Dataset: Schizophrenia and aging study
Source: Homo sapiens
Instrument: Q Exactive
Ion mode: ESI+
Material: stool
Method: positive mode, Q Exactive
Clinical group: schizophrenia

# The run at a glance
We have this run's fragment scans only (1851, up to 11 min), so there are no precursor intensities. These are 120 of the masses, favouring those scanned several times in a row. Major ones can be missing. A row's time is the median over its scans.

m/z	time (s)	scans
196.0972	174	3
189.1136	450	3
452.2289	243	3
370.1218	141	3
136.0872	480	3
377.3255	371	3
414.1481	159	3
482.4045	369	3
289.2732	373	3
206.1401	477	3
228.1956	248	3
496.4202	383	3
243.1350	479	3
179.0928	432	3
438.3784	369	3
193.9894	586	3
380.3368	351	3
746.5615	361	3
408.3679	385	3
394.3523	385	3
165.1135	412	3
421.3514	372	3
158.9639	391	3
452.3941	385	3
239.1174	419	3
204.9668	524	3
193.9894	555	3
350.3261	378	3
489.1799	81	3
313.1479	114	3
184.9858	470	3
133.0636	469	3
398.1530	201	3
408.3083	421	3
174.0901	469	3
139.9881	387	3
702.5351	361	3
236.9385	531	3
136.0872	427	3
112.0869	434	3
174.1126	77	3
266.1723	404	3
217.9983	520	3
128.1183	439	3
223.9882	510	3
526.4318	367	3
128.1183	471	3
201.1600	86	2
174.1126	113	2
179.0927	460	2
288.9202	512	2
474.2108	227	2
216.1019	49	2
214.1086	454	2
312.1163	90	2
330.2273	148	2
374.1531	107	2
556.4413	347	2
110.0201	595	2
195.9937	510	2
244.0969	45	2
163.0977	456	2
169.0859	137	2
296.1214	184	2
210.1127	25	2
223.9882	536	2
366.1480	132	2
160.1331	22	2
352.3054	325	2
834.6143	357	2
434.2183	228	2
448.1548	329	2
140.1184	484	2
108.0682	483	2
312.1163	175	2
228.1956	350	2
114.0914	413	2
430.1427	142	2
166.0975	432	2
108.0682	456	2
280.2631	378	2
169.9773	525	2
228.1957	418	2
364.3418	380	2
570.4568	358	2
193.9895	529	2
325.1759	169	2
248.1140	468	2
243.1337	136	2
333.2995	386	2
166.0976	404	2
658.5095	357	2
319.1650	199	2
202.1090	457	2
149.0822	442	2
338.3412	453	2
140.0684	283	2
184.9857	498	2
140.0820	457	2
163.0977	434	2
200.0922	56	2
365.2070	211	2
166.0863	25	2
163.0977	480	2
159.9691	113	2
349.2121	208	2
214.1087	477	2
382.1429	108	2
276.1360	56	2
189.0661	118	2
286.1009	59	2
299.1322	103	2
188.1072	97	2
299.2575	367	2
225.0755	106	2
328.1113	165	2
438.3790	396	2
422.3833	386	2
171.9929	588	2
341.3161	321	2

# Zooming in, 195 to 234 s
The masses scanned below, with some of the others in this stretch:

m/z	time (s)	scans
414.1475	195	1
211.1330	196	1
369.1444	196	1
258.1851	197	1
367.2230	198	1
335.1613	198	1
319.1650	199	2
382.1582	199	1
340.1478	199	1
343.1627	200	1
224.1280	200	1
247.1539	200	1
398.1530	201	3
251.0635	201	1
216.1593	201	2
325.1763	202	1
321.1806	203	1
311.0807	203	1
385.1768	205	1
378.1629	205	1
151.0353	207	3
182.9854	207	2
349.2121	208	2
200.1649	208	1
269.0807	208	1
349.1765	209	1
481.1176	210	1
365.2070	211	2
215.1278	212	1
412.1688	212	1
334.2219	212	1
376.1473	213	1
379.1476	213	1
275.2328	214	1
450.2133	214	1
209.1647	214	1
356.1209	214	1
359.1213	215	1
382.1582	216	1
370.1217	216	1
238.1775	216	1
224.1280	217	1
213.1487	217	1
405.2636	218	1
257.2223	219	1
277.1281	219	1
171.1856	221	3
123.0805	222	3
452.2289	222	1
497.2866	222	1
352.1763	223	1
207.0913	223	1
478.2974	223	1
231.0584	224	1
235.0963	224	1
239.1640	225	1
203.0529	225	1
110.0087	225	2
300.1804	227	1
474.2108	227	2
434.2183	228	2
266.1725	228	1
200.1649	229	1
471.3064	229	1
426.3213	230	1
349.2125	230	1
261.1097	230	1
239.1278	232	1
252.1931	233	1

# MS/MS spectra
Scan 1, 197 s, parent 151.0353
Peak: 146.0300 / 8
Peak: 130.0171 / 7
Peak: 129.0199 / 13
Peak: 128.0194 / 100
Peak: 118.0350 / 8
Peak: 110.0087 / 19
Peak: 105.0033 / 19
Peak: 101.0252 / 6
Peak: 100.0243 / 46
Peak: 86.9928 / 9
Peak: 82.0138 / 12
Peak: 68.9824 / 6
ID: Probably not a sample metabolite as such: magnesium adduct ion, MgC5H7N2O2+.

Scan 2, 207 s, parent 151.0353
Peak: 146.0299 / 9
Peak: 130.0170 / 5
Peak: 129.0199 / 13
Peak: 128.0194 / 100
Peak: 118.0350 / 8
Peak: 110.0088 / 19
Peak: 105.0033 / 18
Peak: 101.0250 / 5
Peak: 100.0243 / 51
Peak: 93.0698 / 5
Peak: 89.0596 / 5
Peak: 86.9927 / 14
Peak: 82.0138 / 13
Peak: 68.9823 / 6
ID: Probably not a sample metabolite as such: magnesium adduct ion, MgC5H7N2O2+.

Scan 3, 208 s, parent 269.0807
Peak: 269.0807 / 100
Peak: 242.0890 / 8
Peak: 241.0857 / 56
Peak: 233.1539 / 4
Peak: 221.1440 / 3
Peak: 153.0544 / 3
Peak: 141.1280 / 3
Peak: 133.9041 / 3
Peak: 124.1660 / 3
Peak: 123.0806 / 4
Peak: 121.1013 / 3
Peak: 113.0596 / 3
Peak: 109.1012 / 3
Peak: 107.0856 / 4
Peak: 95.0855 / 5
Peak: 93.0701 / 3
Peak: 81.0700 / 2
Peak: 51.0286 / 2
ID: Ion formula C16H13O4+; adduct and structure open.
Candidates for C16H12O4 [M+H]+, with the chance of each:
4% Cc1coc2c1C(=O)C(=O)c1c-2ccc2c1COCC2
3% 3,6-dihydroxy-1,7-dimethylphenanthrene-9,10-dione, Cc1cc2c(cc1O)-c1cc(O)cc(C)c1C(=O)C2=O
3% COc1c2cccc(C)c2c(C=O)c2c(C=O)coc12
90% other
Fragment ions:
269.0807 C16H13O4+ precursor
241.0857 C15H13O3+ (loss of CO)
153.0544 C8H9O3+

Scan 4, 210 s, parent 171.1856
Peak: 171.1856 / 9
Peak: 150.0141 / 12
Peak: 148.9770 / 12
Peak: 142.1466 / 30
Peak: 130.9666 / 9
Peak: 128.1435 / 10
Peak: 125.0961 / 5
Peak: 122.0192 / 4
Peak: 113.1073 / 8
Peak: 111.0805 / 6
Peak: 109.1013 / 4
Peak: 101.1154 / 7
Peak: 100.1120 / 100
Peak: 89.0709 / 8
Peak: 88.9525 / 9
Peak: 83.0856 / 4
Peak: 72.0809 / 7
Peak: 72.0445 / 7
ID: Likely formula C10H22N2 ([M+H]+, ion C10H23N2+).
Candidates for C10H22N2 [M+H]+, with the chance of each:
17% N,N,N',N'-tetraethylethene-1,2-diamine, CCN(C=CN(CC)CC)CC
83% other
Fragment ions:
171.1856 C10H23N2+ precursor
128.1435 C8H18N+ (loss of C2H5N)
113.1073 C6H13N2+ (loss of C4H10)
100.1120 C6H14N+ (loss of C4H9N)
83.0856 C6H11+ (loss of C4H12N2)
72.0809 C4H10N+ (loss of C6H13N)

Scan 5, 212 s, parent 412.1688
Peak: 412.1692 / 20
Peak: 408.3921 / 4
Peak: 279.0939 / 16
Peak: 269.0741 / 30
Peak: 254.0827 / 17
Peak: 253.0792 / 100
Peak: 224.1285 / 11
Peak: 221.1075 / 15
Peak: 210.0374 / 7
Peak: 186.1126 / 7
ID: Likely formula C22H25N3O3S ([M+H]+, ion C22H26N3O3S+). Class: Benzothiazepines.
Candidates for C22H25N3O3S [M+H]+, with the chance of each:
10% O=C(O)COCCCN1CCN(C2=Nc3ccccc3Sc3ccccc32)CC1 (in silico)
7% COC(=O)COCCN1CCN(C2=Nc3ccccc3Sc3ccccc32)CC1 (in silico)
3% O=C(O)CCOCCN1CCN(C2=Nc3ccccc3Sc3ccccc32)CC1 (in silico)
80% other
Fragment ions:
412.1692 C22H26N3O3S+ precursor
269.0741 C15H13N2OS+
253.0792 C15H13N2S+
224.1285 C12H18NO3+
221.1075 C15H13N2+
210.0374 C13H8NS+
186.1126 C9H16NO3+

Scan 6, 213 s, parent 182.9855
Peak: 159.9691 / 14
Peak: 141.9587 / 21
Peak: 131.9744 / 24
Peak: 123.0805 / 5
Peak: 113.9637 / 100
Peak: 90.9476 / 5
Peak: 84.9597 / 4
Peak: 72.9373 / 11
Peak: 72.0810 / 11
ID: Likely inorganic or metal-containing ion.

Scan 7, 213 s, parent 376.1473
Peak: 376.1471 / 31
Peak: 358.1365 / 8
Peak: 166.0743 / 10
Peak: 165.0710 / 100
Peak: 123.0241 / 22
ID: Haloperidol, C21H23ClFNO2, [M+H]+, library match (level 2). SMILES O=C(CCCN1CCC(O)(c2ccc(Cl)cc2)CC1)c1ccc(F)cc1 A positional isomer or stereoisomer could give the same spectrum. Belongs to Organic oxygen compounds > Organooxygen compounds.
Fragment ions:
376.1471 C21H24ClFNO2+ precursor
358.1365 C21H22ClFNO+ (loss of H2O)
165.0710 C10H10FO+ (piece *CCCC(=O)c1ccc(F)cc1)
123.0241 C7H4FO+ (piece *C(=O)c1ccc(F)cc1)

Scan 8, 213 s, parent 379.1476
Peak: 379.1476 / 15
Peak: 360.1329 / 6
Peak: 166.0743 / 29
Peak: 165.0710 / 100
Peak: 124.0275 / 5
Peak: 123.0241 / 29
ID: Ranked ion formulas (unconfirmed): C19H24FN2O3S+ 0.17.

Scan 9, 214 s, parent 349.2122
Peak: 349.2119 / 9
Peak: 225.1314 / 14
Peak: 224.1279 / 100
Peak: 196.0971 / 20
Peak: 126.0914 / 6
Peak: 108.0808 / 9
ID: Ion formula probably C19H29N2O4+. A better scan would help confirm this.
Fragment ions:
349.2119 C19H29N2O4+ precursor
224.1279 C12H18NO3+
196.0971 C10H14NO3+
126.0914 C7H12NO+
108.0808 C7H10N+

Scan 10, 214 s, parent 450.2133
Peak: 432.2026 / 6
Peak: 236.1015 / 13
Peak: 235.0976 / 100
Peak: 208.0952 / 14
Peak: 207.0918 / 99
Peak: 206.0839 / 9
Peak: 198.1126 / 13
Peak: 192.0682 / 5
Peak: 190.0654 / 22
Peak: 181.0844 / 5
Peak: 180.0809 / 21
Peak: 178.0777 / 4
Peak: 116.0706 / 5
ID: [M+H]+ of C24H27N5O4; a weak lead is CC(=O)CCC(=O)N(Cc1ccc(-c2ccccc2-c2nn[nH]n2)cc1)C(C(=O)O)C(C)C or something close to it.
Candidates for C24H27N5O4 [M+H]+, with the chance of each:
24% CC(=O)CCC(=O)N(Cc1ccc(-c2ccccc2-c2nn[nH]n2)cc1)C(C(=O)O)C(C)C
76% other
Fragment ions:
432.2026 C24H26N5O3+ (loss of H2O)
235.0976 C14H11N4+
207.0918 C14H11N2+
198.1126 C10H16NO3+
190.0654 C14H8N+
180.0809 C13H10N+
116.0706 C5H10NO2+

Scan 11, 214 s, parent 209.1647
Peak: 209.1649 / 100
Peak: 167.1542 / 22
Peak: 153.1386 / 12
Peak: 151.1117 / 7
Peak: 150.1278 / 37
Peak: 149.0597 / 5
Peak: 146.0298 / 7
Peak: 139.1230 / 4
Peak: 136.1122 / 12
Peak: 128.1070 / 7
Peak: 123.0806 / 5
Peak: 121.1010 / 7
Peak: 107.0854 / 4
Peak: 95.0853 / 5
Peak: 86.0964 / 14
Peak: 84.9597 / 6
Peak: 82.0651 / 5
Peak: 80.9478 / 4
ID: Likely formula C12H20N2O ([M+H]+, ion C12H21N2O+).
Fragment ions:
209.1649 C12H21N2O+ precursor
167.1542 C10H19N2+ (loss of C2H2O)
153.1386 C9H17N2+ (loss of C3H4O)
151.1117 C10H15O+ (loss of C2H6N2)
150.1278 C10H16N+ (loss of C2H5NO)
139.1230 C8H15N2+ (loss of C4H6O)
136.1122 C9H14N+ (loss of C3H7NO)
128.1070 C7H14NO+ (loss of C5H7N)
123.0806 C8H11O+ (loss of C4H10N2)
121.1010 C9H13+ (loss of C3H8N2O)
107.0854 C8H11+
95.0853 C7H11+
86.0964 C5H12N+
82.0651 C5H8N+

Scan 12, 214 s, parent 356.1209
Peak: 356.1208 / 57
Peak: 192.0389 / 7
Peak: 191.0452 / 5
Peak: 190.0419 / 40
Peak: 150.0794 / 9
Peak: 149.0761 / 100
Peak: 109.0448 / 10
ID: Ion formula probably C21H20ClFNO+. Class: Pyridines and derivatives.
Fragment ions:
356.1208 C21H20ClFNO+ precursor
190.0419 C11H9ClN+
149.0761 C10H10F+
109.0448 C7H6F+

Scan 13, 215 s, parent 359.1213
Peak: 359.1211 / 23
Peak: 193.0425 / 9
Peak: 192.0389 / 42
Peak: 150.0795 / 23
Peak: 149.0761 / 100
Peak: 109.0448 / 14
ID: Ion formula probably C21H21ClFO2+. This ion alone may not settle the call.
Fragment ions:
359.1211 C21H21ClFO2+ precursor
149.0761 C10H10F+
109.0448 C7H6F+

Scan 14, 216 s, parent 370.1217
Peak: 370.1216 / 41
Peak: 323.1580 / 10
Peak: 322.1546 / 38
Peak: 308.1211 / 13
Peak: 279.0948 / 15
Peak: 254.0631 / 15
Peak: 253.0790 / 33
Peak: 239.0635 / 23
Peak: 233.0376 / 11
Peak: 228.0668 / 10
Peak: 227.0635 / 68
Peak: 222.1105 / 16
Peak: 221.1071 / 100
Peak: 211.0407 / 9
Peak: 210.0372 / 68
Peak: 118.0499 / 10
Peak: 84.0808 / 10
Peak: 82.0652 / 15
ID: Likely formula C19H19N3O3S ([M+H]+, ion C19H20N3O3S+). Class: Benzothiazepines.
Candidates for C19H19N3O3S [M+H]+, with the chance of each:
19% O=C(O)C[N+]1([O-])CCN(C2=Nc3ccccc3Sc3ccccc32)CC1 (in silico)
81% other
Fragment ions:
370.1216 C19H20N3O3S+ precursor
322.1546 C19H20N3O2+ (loss of OS)
308.1211 C18H18N3S+ (loss of CH2O3)
279.0948 C17H15N2S+ (loss of C2H5NO3)
254.0631 C15H12NOS+
253.0790 C15H13N2S+
239.0635 C14H11N2S+
233.0376 C11H9N2O2S+
227.0635 C13H11N2S+
221.1071 C15H13N2+
210.0372 C13H8NS+
118.0499 C4H8NO3+
84.0808 C5H10N+
82.0652 C5H8N+

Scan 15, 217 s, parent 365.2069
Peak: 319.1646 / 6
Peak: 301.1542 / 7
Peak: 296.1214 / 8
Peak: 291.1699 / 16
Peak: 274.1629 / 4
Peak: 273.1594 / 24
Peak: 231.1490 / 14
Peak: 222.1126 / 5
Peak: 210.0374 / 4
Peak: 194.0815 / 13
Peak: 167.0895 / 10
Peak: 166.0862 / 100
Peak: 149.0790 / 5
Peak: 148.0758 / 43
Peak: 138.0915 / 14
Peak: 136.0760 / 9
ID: Ion formula probably C19H29N2O5+.
Fragment ions:
319.1646 C17H23N2O4+ (loss of C2H6O)
301.1542 C17H21N2O3+
291.1699 C16H23N2O3+ (loss of C3H6O2)
273.1594 C16H21N2O2+ (loss of C3H8O3)
231.1490 C14H19N2O+
222.1126 C12H16NO3+
194.0815 C10H12NO3+
166.0862 C9H12NO2+
148.0758 C9H10NO+
138.0915 C8H12NO+
136.0760 C8H10NO+

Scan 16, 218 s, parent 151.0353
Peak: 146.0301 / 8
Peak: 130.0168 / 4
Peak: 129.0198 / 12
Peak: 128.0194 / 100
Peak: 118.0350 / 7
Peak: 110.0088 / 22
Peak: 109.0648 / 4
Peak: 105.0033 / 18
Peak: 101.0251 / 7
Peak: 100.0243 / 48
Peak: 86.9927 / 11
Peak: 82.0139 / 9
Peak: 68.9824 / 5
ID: Probably not a sample metabolite as such: magnesium adduct ion, MgC5H7N2O2+.

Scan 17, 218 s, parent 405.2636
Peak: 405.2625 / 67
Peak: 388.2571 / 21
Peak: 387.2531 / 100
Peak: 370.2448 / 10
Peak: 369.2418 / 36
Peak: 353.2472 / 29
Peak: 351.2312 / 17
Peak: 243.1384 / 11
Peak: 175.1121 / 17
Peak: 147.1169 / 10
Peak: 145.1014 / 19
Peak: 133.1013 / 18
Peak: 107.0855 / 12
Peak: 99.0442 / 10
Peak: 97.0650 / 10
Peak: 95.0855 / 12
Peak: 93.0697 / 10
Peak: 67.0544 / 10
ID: Ion formula C24H37O5+; adduct and structure open. Class: Steroids and steroid derivatives.
Fragment ions:
405.2625 C24H37O5+ precursor
387.2531 C24H35O4+ (loss of H2O)
369.2418 C24H33O3+ (loss of 2 H2O)
351.2312 C24H31O2+ (loss of 3 H2O)
243.1384 C16H19O2+
175.1121 C12H15O+
147.1169 C11H15+
145.1014 C11H13+
133.1013 C10H13+
107.0855 C8H11+
99.0442 C5H7O2+
97.0650 C6H9O+
95.0855 C7H11+
93.0697 C7H9+
67.0544 C5H7+

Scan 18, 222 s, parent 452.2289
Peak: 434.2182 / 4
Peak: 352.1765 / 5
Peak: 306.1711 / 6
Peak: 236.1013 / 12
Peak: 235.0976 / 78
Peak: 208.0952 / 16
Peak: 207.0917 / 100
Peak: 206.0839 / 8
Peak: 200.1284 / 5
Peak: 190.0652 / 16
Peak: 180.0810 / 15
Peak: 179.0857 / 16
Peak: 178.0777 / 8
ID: Level 2: Valeryl-4-hydroxyvalsartan | C24H29N5O4 | [M+H]+ | CC(O)CCC(=O)N(Cc1ccc(-c2ccccc2-c2nn[nH]n2)cc1)C(C(=O)O)C(C)C Stereochemistry is not determined. Belongs to Organic acids and derivatives > Carboxylic acids and derivatives.
Fragment ions:
434.2182 C24H28N5O3+ (loss of H2O)
352.1765 C19H22N5O2+
306.1711 C18H20N5+
235.0976 C14H11N4+ (piece *Cc1ccc(-c2ccccc2-c2nn[nH]n2)cc1)
207.0917 C14H11N2+
200.1284 C10H18NO3+
190.0652 C14H8N+
180.0810 C13H10N+
179.0857 C14H11+

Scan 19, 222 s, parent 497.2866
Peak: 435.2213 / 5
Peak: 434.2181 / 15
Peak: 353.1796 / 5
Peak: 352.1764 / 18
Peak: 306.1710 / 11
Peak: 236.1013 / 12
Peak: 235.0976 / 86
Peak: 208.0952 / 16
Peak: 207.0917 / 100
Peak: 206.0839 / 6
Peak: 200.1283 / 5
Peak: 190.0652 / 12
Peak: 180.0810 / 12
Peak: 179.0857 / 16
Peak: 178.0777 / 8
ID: Likely formula C26H33N5O4 ([M+NH4]+, ion C26H37N6O4+). Class: Carboxylic acids and derivatives.
Fragment ions:
434.2181 C24H28N5O3+
352.1764 C19H22N5O2+
235.0976 C14H11N4+
207.0917 C14H11N2+
200.1283 C10H18NO3+
190.0652 C14H8N+
180.0810 C13H10N+
179.0857 C14H11+

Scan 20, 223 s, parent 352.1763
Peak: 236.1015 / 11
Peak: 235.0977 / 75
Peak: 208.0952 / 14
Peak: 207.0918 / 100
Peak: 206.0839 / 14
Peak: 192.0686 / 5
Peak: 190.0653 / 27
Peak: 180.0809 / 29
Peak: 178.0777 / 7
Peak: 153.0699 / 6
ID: [M+H]+ of C19H21N5O2; a weak lead is CC(C)C(NCc1ccc(-c2ccccc2-c2nn[nH]n2)cc1)C(=O)O or something close to it. Class: Carboxylic acids and derivatives.
Candidates for C19H21N5O2 [M+H]+, with the chance of each:
43% CC(C)C(NCc1ccc(-c2ccccc2-c2nn[nH]n2)cc1)C(=O)O
57% other
Fragment ions:
235.0977 C14H11N4+
207.0918 C14H11N2+
206.0839 C14H10N2+•
190.0653 C14H8N+
180.0809 C13H10N+
153.0699 C12H9+

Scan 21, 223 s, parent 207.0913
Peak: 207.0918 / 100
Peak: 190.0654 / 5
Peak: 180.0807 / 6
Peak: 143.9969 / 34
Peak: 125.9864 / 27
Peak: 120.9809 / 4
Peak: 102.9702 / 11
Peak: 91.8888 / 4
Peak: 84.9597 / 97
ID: Probably not a sample metabolite as such: calcium adduct ion, CaC8H15N4+.

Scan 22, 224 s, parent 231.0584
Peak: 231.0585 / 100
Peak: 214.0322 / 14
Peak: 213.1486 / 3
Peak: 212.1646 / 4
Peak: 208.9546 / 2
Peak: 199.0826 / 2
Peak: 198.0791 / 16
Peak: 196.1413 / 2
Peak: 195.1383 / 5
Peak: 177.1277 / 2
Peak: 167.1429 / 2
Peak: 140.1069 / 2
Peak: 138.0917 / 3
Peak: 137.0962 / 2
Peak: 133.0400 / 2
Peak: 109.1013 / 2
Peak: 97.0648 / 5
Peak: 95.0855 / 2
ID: Likely formula C12H10N2OS ([M+H]+, ion C12H11N2OS+).

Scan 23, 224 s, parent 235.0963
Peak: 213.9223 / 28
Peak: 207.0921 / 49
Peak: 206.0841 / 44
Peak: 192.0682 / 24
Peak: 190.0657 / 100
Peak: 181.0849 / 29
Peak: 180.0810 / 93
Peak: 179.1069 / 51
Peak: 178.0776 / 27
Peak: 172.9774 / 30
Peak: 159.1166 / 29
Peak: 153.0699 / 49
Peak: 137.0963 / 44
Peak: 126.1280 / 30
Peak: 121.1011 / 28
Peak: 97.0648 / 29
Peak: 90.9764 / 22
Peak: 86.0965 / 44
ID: Low-mass fragments fit 159.1166 C12H15+, 137.0963 C9H13O+, 121.1011 C9H13+, 97.0648 C6H9O+, 86.0965 C5H12N+. Possible markers: 86.0965 (leucine or isoleucine immonium).

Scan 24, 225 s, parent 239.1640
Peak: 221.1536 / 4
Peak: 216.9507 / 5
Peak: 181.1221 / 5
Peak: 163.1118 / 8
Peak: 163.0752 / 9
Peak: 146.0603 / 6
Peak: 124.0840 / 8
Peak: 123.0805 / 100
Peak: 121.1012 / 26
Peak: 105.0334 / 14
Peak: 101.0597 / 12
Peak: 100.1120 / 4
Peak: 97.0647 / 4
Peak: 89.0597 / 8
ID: Likely formula C14H22O3 ([M+H]+, ion C14H23O3+).
Fragment ions:
221.1536 C14H21O2+ (loss of H2O)
181.1221 C11H17O2+ (loss of C3H6O)
163.1118 C11H15O+ (loss of C3H8O2)
123.0805 C8H11O+
121.1012 C9H13+
105.0334 C7H5O+
101.0597 C5H9O2+
97.0647 C6H9O+

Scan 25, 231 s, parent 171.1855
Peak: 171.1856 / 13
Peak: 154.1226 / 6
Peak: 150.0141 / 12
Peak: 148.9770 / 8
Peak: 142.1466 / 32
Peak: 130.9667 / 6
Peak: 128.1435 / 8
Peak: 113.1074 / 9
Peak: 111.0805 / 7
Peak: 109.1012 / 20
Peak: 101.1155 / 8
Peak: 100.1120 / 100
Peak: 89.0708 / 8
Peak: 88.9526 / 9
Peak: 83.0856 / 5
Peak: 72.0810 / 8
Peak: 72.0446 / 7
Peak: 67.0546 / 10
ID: Likely formula C10H22N2 ([M+H]+, ion C10H23N2+).
Fragment ions:
171.1856 C10H23N2+ precursor
128.1435 C8H18N+ (loss of C2H5N)
113.1074 C6H13N2+ (loss of C4H10)
100.1120 C6H14N+ (loss of C4H9N)
83.0856 C6H11+ (loss of C4H12N2)
72.0810 C4H10N+ (loss of C6H13N)
67.0546 C5H7+

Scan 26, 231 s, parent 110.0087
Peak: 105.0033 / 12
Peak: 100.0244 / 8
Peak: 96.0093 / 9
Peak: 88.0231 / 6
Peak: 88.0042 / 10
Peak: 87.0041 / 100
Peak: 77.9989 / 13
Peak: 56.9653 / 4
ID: Probably not a sample metabolite as such: magnesium adduct ion, MgC3H4NO2+.

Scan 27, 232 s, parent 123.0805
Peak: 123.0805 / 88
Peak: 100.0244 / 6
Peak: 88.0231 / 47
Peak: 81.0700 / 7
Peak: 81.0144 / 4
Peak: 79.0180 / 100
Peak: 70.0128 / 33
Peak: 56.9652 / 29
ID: Likely formula C8H10O ([M+H]+, ion C8H11O+).

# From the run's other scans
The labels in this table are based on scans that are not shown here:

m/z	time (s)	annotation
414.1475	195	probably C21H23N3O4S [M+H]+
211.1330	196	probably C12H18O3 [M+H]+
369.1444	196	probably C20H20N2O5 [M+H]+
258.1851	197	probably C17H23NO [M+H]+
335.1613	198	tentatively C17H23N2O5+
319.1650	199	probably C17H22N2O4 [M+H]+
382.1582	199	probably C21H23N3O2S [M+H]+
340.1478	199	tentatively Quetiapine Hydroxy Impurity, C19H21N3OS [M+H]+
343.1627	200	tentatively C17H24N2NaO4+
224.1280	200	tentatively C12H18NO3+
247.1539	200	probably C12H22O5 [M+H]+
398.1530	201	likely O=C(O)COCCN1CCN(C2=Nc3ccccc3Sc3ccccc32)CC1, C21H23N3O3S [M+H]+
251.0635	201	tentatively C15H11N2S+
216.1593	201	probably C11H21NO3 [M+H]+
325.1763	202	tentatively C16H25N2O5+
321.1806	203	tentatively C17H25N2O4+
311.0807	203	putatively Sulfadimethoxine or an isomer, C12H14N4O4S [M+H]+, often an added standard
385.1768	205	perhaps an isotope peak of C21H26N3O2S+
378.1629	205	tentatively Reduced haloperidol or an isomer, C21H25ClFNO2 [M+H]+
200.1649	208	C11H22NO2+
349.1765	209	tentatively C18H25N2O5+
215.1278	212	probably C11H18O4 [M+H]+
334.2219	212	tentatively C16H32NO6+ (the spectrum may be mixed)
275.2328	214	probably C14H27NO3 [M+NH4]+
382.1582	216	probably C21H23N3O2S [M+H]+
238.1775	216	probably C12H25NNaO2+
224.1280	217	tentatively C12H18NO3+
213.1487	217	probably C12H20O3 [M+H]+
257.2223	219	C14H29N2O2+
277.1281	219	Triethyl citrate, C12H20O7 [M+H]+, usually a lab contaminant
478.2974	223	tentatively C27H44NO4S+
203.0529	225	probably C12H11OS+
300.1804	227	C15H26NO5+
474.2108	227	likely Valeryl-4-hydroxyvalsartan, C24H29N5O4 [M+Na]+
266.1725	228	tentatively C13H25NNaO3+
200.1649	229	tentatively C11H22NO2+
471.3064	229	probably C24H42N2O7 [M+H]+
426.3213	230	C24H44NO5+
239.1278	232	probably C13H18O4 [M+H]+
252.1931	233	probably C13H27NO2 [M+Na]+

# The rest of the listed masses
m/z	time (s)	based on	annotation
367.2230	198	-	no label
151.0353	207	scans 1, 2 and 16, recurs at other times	probably a magnesium adduct ion (perhaps background, or a peak's tail)
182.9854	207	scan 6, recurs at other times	probably an inorganic or metal-containing ion (perhaps background, or a peak's tail)
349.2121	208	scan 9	tentatively C19H29N2O4+
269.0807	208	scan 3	C16H13O4+
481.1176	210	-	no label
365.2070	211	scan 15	tentatively C19H29N2O5+
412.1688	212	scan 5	probably C22H25N3O3S [M+H]+
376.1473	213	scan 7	putatively Haloperidol, C21H23ClFNO2 [M+H]+
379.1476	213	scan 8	no label
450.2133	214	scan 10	tentatively CC(=O)CCC(=O)N(Cc1ccc(-c2ccccc2-c2nn[nH]n2)cc1)C(C(=O)O)C(C)C or an isomer, C24H27N5O4 [M+H]+
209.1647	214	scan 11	probably C12H20N2O [M+H]+
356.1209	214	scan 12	tentatively C21H20ClFNO+
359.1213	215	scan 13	tentatively C21H21ClFO2+
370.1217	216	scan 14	probably C19H19N3O3S [M+H]+
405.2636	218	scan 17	C24H37O5+
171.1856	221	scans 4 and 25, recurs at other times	probably C10H22N2 [M+H]+ (perhaps background, or a peak's tail)
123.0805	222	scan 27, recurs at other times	probably C8H10O [M+H]+ (perhaps background, or a peak's tail)
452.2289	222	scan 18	putatively Valeryl-4-hydroxyvalsartan, C24H29N5O4 [M+H]+
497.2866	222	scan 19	probably C26H33N5O4 [M+NH4]+
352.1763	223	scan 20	tentatively CC(C)C(NCc1ccc(-c2ccccc2-c2nn[nH]n2)cc1)C(=O)O or an isomer, C19H21N5O2 [M+H]+
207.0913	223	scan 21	probably a calcium adduct ion
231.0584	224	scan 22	probably C12H10N2OS [M+H]+
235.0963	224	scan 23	no label
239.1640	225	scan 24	probably C14H22O3 [M+H]+
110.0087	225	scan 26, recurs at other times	probably a magnesium adduct ion (perhaps background, or a peak's tail)
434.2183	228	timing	probably [M+H-H2O]+ of the molecule that gives 474.2108 (likely Valeryl-4-hydroxyvalsartan)
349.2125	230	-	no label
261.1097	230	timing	probably [M+Na]+ of the molecule that gives 239.1278 (C13H18O4)

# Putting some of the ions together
- At 227 s, 2 masses probably come from one molecule, likely Valeryl-4-hydroxyvalsartan (C24H29N5O4): 474.2108 [M+Na]+ and 434.2183 [M+H-H2O]+.
- At 232 s, 2 masses probably come from one molecule, C13H18O4: 239.1278 [M+H]+ and 261.1097 [M+Na]+.